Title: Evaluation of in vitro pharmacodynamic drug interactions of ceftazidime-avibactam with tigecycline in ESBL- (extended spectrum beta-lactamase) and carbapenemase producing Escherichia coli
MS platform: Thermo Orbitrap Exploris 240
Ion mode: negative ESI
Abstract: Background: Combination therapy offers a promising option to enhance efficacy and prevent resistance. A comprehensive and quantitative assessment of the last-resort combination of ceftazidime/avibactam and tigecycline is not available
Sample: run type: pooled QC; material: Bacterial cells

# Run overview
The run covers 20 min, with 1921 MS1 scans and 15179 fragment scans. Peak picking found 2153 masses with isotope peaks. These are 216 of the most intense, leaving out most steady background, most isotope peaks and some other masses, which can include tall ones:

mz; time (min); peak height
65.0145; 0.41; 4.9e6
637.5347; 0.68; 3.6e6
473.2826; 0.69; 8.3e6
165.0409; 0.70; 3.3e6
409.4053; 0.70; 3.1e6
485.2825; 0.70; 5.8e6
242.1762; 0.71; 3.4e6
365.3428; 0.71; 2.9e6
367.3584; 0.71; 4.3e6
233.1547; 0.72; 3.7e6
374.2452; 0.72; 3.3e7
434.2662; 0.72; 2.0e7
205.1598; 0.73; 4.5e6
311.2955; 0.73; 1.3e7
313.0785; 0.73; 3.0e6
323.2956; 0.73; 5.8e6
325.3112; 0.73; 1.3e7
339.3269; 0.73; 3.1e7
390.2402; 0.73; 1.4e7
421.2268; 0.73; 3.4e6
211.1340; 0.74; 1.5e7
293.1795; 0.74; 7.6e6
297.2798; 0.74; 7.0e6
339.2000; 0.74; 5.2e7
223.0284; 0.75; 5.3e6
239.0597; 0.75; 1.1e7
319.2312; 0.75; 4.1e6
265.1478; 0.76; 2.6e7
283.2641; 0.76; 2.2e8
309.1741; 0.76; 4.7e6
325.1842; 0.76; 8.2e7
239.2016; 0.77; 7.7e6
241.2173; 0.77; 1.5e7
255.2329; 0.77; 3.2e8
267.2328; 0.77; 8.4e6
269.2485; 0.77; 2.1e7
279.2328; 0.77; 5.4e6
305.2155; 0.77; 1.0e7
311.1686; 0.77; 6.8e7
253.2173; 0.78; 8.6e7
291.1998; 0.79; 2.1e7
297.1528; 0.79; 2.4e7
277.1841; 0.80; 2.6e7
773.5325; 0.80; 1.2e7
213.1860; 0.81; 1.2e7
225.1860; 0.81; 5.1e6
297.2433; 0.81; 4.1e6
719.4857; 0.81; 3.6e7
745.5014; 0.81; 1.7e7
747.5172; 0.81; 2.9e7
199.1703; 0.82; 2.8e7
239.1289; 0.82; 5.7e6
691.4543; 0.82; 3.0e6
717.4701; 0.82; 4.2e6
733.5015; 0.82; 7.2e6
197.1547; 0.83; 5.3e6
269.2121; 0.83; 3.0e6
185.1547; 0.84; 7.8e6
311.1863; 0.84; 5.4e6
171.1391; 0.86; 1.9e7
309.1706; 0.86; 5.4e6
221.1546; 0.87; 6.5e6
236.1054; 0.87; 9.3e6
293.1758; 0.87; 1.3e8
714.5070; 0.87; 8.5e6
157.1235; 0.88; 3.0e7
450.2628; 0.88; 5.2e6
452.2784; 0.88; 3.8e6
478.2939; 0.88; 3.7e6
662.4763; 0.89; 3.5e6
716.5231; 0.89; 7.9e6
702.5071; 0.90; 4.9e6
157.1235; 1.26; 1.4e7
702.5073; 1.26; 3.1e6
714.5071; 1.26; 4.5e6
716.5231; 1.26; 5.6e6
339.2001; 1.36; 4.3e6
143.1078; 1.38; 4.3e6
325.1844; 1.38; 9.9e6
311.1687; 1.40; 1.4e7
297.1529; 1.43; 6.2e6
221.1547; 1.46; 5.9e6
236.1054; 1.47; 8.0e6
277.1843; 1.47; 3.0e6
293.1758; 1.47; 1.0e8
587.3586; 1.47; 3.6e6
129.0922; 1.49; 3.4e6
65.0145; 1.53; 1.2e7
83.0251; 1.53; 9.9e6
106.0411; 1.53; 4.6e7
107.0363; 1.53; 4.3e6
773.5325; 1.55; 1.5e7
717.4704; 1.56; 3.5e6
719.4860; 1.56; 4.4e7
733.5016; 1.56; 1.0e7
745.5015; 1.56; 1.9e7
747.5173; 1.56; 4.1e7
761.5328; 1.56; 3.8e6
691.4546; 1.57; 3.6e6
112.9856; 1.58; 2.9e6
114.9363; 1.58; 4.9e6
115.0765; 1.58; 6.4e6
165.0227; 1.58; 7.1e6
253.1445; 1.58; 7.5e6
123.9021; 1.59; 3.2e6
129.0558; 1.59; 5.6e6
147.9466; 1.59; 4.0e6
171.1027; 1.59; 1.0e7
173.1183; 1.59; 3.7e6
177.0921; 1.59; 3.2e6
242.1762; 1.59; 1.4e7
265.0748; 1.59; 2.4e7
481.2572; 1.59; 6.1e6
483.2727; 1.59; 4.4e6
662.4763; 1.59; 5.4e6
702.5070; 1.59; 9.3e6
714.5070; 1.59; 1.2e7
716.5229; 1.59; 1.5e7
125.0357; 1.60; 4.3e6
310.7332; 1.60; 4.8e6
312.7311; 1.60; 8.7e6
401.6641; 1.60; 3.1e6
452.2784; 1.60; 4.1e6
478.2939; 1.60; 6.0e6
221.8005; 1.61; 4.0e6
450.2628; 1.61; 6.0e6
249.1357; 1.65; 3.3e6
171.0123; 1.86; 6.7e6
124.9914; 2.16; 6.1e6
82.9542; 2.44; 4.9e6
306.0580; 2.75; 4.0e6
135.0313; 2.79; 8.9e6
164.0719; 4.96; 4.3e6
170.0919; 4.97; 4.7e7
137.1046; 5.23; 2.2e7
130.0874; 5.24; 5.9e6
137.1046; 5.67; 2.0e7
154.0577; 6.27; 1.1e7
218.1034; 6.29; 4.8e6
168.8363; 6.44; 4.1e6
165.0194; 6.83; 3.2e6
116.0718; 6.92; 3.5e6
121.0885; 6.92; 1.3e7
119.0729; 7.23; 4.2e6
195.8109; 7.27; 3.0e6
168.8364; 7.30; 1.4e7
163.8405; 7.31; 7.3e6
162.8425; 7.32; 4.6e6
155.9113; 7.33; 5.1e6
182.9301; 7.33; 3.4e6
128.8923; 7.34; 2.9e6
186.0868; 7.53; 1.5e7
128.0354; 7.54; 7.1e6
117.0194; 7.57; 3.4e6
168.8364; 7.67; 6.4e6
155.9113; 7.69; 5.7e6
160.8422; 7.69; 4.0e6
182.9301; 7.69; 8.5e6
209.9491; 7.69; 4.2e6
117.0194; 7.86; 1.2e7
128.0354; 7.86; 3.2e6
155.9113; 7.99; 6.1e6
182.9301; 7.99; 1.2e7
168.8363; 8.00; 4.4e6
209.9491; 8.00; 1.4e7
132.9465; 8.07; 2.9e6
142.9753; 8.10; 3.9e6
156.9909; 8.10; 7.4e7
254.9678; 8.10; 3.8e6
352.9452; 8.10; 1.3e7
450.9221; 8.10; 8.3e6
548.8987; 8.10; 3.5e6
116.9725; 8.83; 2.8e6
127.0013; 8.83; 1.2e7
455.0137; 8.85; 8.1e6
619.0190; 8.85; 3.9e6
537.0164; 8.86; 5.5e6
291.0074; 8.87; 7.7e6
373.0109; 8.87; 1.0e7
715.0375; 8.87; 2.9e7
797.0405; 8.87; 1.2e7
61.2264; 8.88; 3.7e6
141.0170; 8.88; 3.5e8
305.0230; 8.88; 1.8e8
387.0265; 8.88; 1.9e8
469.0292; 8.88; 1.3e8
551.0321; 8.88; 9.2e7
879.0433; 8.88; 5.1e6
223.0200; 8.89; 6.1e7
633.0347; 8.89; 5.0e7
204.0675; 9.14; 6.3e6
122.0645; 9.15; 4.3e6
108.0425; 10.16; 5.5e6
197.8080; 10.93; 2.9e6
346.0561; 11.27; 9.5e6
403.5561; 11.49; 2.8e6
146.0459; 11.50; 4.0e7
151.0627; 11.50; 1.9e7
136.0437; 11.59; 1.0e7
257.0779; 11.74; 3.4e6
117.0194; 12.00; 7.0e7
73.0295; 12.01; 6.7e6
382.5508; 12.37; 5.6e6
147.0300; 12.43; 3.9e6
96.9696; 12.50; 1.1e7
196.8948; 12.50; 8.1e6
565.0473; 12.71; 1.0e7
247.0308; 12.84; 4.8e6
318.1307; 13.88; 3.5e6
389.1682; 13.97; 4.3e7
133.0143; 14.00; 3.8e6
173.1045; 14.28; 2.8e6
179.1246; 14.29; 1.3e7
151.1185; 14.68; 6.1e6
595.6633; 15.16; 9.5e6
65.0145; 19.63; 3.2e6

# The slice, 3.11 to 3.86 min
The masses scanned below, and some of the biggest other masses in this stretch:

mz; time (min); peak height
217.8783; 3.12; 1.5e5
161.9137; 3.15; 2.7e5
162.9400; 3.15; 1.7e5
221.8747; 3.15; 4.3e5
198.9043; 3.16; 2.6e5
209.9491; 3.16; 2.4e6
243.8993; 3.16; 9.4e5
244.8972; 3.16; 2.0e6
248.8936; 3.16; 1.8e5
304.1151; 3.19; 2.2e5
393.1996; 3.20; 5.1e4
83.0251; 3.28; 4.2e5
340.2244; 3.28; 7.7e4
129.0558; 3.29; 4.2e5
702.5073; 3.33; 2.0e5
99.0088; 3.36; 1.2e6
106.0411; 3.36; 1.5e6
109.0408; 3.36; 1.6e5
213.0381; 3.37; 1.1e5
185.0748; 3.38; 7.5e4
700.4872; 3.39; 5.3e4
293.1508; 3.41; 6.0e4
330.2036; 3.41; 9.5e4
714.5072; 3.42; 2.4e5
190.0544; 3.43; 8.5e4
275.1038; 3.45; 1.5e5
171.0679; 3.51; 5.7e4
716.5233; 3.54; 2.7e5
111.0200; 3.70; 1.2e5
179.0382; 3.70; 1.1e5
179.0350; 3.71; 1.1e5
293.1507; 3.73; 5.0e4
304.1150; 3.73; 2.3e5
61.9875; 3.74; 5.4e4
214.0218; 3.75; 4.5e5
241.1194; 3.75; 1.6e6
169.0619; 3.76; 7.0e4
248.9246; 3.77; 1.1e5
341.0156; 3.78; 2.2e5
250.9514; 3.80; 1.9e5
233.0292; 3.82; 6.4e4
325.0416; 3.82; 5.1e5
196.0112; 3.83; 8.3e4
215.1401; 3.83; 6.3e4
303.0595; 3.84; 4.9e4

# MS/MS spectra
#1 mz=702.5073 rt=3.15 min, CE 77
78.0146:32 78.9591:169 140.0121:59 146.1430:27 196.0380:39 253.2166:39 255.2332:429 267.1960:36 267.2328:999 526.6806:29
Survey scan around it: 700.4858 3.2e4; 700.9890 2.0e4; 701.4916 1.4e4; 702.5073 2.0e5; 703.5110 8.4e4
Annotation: Level 3: PE 16:0_17:1 | C38H74NO8P | [M-H]-. Double-bond positions are not determined.
Peak assignments:
m/z 267.2328 C17H31O2-
m/z 255.2332 C16H31O2-
m/z 140.0121 C2H7NO4P-
m/z 78.9591 O3P-

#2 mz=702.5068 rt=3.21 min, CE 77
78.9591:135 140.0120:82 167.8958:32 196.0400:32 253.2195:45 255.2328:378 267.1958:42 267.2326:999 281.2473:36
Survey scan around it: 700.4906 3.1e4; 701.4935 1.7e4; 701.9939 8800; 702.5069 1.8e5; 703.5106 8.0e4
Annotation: [M-H]- of PE 16:0_17:1, C38H74NO8P (rule-based lipid annotation). Double-bond positions are not determined.
Peak assignments:
m/z 267.2326 C17H31O2-
m/z 267.1958 C16H27O3-
m/z 255.2328 C16H31O2-
m/z 140.0120 C2H7NO4P-
m/z 78.9591 O3P-

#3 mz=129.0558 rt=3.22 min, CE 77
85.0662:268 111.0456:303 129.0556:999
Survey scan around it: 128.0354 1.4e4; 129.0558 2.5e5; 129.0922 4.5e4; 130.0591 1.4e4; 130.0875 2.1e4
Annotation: Likely formula C6H10O3 ([M-H]-, ion C6H9O3-).
Peak assignments:
m/z 129.0556 C6H9O3- precursor
m/z 111.0456 C6H7O2- loss of H2O
m/z 85.0662 C5H9O- loss of CO2
Structure candidates for C6H10O3 [M-H]-, most likely first:
6-Oxohexanoic acid, O=CCCCCC(=O)O (8%)
4-keto-n-caproic acid, CCC(=O)CCC(=O)O (5%)
2-methyl-4-oxopentanoic acid, CC(=O)CC(C)C(=O)O (3%)
none of these (84%)

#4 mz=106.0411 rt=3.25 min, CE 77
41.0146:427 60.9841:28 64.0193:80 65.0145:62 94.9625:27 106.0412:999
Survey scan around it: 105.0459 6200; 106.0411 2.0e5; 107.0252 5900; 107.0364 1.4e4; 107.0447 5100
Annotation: Likely formula C5H5N3 ([M-H]-, ion C5H4N3-).
Peak assignments:
m/z 106.0412 C5H4N3- precursor
m/z 65.0145 C3HN2- loss of C2H3N
m/z 64.0193 C4H2N- loss of CH2N2
Structure candidates for C5H5N3 [M-H]-, most likely first:
5-ethynyl-1H-imidazol-2-amine, C#Cc1cnc(N)[nH]1 (11%)
CC(CC#N)=NC#N (in silico) (4%)
none of these (85%)

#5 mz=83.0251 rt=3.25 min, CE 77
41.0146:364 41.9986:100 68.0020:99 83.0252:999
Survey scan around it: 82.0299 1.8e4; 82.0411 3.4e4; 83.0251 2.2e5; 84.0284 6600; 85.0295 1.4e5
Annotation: Likely formula C3H4N2O ([M-H]-, ion C3H3N2O-).
Peak assignments:
m/z 83.0252 C3H3N2O- precursor
m/z 68.0020 C2N2O-•
m/z 41.9986 CNO- loss of C2H3N
Structure candidates for C3H4N2O [M-H]-, most likely first:
N-cyanoacetamide, CC(=O)NC#N (30%)
none of these (70%)

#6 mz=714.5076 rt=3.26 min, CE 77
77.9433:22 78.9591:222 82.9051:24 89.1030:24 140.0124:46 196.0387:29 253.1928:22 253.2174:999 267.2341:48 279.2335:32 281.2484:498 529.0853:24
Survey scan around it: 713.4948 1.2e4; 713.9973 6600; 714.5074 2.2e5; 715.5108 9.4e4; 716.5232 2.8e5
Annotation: [M-H]- of PE 16:1_18:1, C39H74NO8P (rule-based lipid annotation).
Peak assignments:
m/z 281.2484 C18H33O2-
m/z 253.2174 C16H29O2-
m/z 140.0124 C2H7NO4P-
m/z 78.9591 O3P-

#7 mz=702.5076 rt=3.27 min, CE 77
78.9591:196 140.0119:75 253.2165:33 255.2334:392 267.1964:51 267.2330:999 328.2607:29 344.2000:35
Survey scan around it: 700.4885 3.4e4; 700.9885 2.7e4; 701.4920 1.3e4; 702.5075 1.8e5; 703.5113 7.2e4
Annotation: phosphatidylethanolamine; PE 16:0_17:1; C38H74NO8P; [M-H]-.
Peak assignments:
m/z 267.2330 C17H31O2-
m/z 267.1964 C16H27O3-
m/z 255.2334 C16H31O2-
m/z 140.0119 C2H7NO4P-
m/z 78.9591 O3P-

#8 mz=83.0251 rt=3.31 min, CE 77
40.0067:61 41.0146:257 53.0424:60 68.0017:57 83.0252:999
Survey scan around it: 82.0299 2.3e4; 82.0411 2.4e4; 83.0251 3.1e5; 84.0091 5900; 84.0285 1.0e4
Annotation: Likely formula C3H4N2O ([M-H]-, ion C3H3N2O-).
Peak assignments:
m/z 83.0252 C3H3N2O- precursor
m/z 68.0017 C2N2O-•
Structure candidates for C3H4N2O [M-H]-, most likely first:
N-cyanoacetamide, CC(=O)NC#N (43%)
none of these (57%)

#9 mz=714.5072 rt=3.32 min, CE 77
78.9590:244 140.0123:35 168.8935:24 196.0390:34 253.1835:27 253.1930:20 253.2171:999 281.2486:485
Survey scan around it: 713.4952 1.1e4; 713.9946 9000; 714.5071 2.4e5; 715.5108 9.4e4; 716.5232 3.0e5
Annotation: [M-H]- of PE 16:1_18:1, C39H74NO8P (rule-based lipid annotation).
Peak assignments:
m/z 281.2486 C18H33O2-
m/z 253.2171 C16H29O2-
m/z 78.9590 O3P-

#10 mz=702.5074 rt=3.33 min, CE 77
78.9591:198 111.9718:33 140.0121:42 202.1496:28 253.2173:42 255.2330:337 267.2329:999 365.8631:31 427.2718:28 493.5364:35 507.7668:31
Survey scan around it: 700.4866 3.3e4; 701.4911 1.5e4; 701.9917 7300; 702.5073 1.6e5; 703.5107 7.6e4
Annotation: phosphatidylethanolamine; PE 16:0_17:1; C38H74NO8P; [M-H]-.
Peak assignments:
m/z 267.2329 C17H31O2-
m/z 255.2330 C16H31O2-
m/z 253.2173 C16H29O2-
m/z 140.0121 C2H7NO4P-
m/z 78.9591 O3P-

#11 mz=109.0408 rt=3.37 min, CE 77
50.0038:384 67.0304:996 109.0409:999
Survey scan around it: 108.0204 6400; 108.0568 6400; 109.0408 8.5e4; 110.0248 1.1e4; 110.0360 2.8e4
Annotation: Likely formula C5H6N2O ([M-H]-, ion C5H5N2O-).
Peak assignments:
m/z 109.0409 C5H5N2O- precursor
m/z 67.0304 C3H3N2- loss of C2H2O
m/z 50.0038 C3N- loss of C2H5NO
Structure candidates for C5H6N2O [M-H]-, most likely first:
1-Acetylimidazole, CC(=O)n1ccnc1 (28%)
1-(1H-pyrazol-5-yl)ethanone, CC(=O)c1ccn[nH]1 (7%)
1-(1H-imidazol-5-yl)ethanone, CC(=O)c1cnc[nH]1 (7%)
1-(1H-pyrazol-4-yl)ethanone, CC(=O)c1cn[nH]c1 (6%)
N-[(Z)-2-cyanoethenyl]acetamide, CC(=O)NC=CC#N (3%)
none of these (49%)

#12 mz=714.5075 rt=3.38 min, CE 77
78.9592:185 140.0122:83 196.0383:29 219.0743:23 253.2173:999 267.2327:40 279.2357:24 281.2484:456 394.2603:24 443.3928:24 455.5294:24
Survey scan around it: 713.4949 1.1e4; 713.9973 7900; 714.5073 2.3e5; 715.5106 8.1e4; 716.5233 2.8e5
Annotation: phosphatidylethanolamine; PE 16:1_18:1; C39H74NO8P; [M-H]-.
Peak assignments:
m/z 281.2484 C18H33O2-
m/z 267.2327 C17H31O2-
m/z 253.2173 C16H29O2-
m/z 140.0122 C2H7NO4P-
m/z 78.9592 O3P-

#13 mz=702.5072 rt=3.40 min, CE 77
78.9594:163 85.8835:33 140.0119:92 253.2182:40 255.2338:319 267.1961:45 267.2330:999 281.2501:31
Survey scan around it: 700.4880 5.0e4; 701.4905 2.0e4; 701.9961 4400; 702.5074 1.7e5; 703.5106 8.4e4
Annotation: phosphatidylethanolamine; PE 16:0_17:1; C38H74NO8P; [M-H]-.
Peak assignments:
m/z 267.2330 C17H31O2-
m/z 267.1961 C16H27O3-
m/z 255.2338 C16H31O2-
m/z 253.2182 C16H29O2-
m/z 140.0119 C2H7NO4P-
m/z 78.9594 O3P-

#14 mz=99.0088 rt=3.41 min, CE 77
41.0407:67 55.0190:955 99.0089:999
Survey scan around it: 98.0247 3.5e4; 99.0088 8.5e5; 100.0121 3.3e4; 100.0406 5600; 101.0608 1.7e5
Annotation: Likely formula C4H4O3 ([M-H]-, ion C4H3O3-).
Peak assignments:
m/z 99.0089 C4H3O3- precursor
m/z 55.0190 C3H3O- loss of CO2
Structure candidates for C4H4O3 [M-H]-, most likely first:
Succinic anhydride, O=C1CCC(=O)O1 (16%)
O=C(O)C1=CC1O (in silico) (3%)
O=C(O)C1C2OC21 (in silico) (3%)
none of these (78%)

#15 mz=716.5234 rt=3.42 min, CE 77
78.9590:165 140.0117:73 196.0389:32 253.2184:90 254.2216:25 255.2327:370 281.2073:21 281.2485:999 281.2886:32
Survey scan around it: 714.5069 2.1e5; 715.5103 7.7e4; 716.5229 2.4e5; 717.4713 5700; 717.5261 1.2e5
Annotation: Level 3: PE 16:0_18:1 | C39H76NO8P | [M-H]-.
Peak assignments:
m/z 281.2485 C18H33O2-
m/z 255.2327 C16H31O2-
m/z 140.0117 C2H7NO4P-
m/z 78.9590 O3P-

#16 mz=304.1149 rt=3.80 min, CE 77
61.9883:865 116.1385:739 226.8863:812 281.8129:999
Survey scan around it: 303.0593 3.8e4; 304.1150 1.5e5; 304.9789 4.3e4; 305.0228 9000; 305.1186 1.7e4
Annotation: Tentative composition C11H18N3O7-. This scan alone may not settle the call. Much of the strong signal is not assigned to this ion.

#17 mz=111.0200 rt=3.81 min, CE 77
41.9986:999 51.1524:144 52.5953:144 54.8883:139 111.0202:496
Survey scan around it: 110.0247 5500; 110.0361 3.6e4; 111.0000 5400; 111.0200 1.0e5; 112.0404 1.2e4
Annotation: Ion formula C4H3N2O2-; adduct and structure open. This scan alone may not settle the call.
Peak assignments:
m/z 111.0202 C4H3N2O2- precursor
m/z 41.9986 CNO- loss of C3H3NO

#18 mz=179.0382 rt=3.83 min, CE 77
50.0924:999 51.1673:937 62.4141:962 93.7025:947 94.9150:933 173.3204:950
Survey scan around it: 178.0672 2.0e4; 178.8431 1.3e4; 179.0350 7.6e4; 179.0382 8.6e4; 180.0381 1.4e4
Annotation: Tentative composition C6H11O4S-. This scan alone may not settle the call. Much of the strong signal is not assigned to this ion. The spectrum may be mixed.

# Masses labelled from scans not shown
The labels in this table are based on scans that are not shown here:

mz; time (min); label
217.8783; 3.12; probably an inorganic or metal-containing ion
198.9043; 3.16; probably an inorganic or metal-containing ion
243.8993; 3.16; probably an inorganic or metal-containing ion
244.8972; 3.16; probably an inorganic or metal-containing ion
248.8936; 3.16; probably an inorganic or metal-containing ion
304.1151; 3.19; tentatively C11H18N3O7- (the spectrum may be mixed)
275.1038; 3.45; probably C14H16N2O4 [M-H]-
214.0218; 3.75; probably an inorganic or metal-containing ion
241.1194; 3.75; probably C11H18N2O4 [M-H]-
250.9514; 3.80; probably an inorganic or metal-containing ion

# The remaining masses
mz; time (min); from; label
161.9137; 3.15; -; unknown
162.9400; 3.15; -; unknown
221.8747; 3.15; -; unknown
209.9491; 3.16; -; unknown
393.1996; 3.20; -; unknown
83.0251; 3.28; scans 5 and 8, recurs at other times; probably C3H4N2O [M-H]- (perhaps background, or a peak's tail)
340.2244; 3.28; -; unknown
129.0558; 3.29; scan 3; probably C6H10O3 [M-H]-
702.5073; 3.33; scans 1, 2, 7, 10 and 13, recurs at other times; PE 16:0_17:1, C38H74NO8P [M-H]- (perhaps background, or a peak's tail)
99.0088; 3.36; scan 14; probably C4H4O3 [M-H]-
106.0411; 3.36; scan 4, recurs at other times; probably C5H5N3 [M-H]- (perhaps background, or a peak's tail)
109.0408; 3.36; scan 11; probably C5H6N2O [M-H]-
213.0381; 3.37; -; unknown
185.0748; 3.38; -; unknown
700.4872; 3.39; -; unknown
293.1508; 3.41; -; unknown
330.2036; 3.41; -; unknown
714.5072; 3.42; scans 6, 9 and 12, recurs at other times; PE 16:1_18:1, C39H74NO8P [M-H]- (perhaps background, or a peak's tail)
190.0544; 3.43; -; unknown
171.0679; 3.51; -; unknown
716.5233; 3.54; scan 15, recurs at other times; PE 16:0_18:1, C39H76NO8P [M-H]- (perhaps background, or a peak's tail)
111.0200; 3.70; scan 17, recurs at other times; probably C4H3N2O2- (perhaps background, or a peak's tail)
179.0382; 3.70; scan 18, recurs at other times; tentatively C6H11O4S- (the spectrum may be mixed) (perhaps background, or a peak's tail)
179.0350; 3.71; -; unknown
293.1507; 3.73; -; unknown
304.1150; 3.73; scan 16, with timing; probably [M+NO3]- of the molecule that gives 241.1194 (C11H18N2O4)
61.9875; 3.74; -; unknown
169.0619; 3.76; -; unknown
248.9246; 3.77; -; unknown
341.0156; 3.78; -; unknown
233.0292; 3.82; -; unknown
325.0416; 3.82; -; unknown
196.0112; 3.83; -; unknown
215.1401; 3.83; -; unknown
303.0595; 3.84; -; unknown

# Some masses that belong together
- At 3.75 min, 2 masses probably come from one molecule, C11H18N2O4: 241.1194 [M-H]- and 304.1150 [M+NO3]-.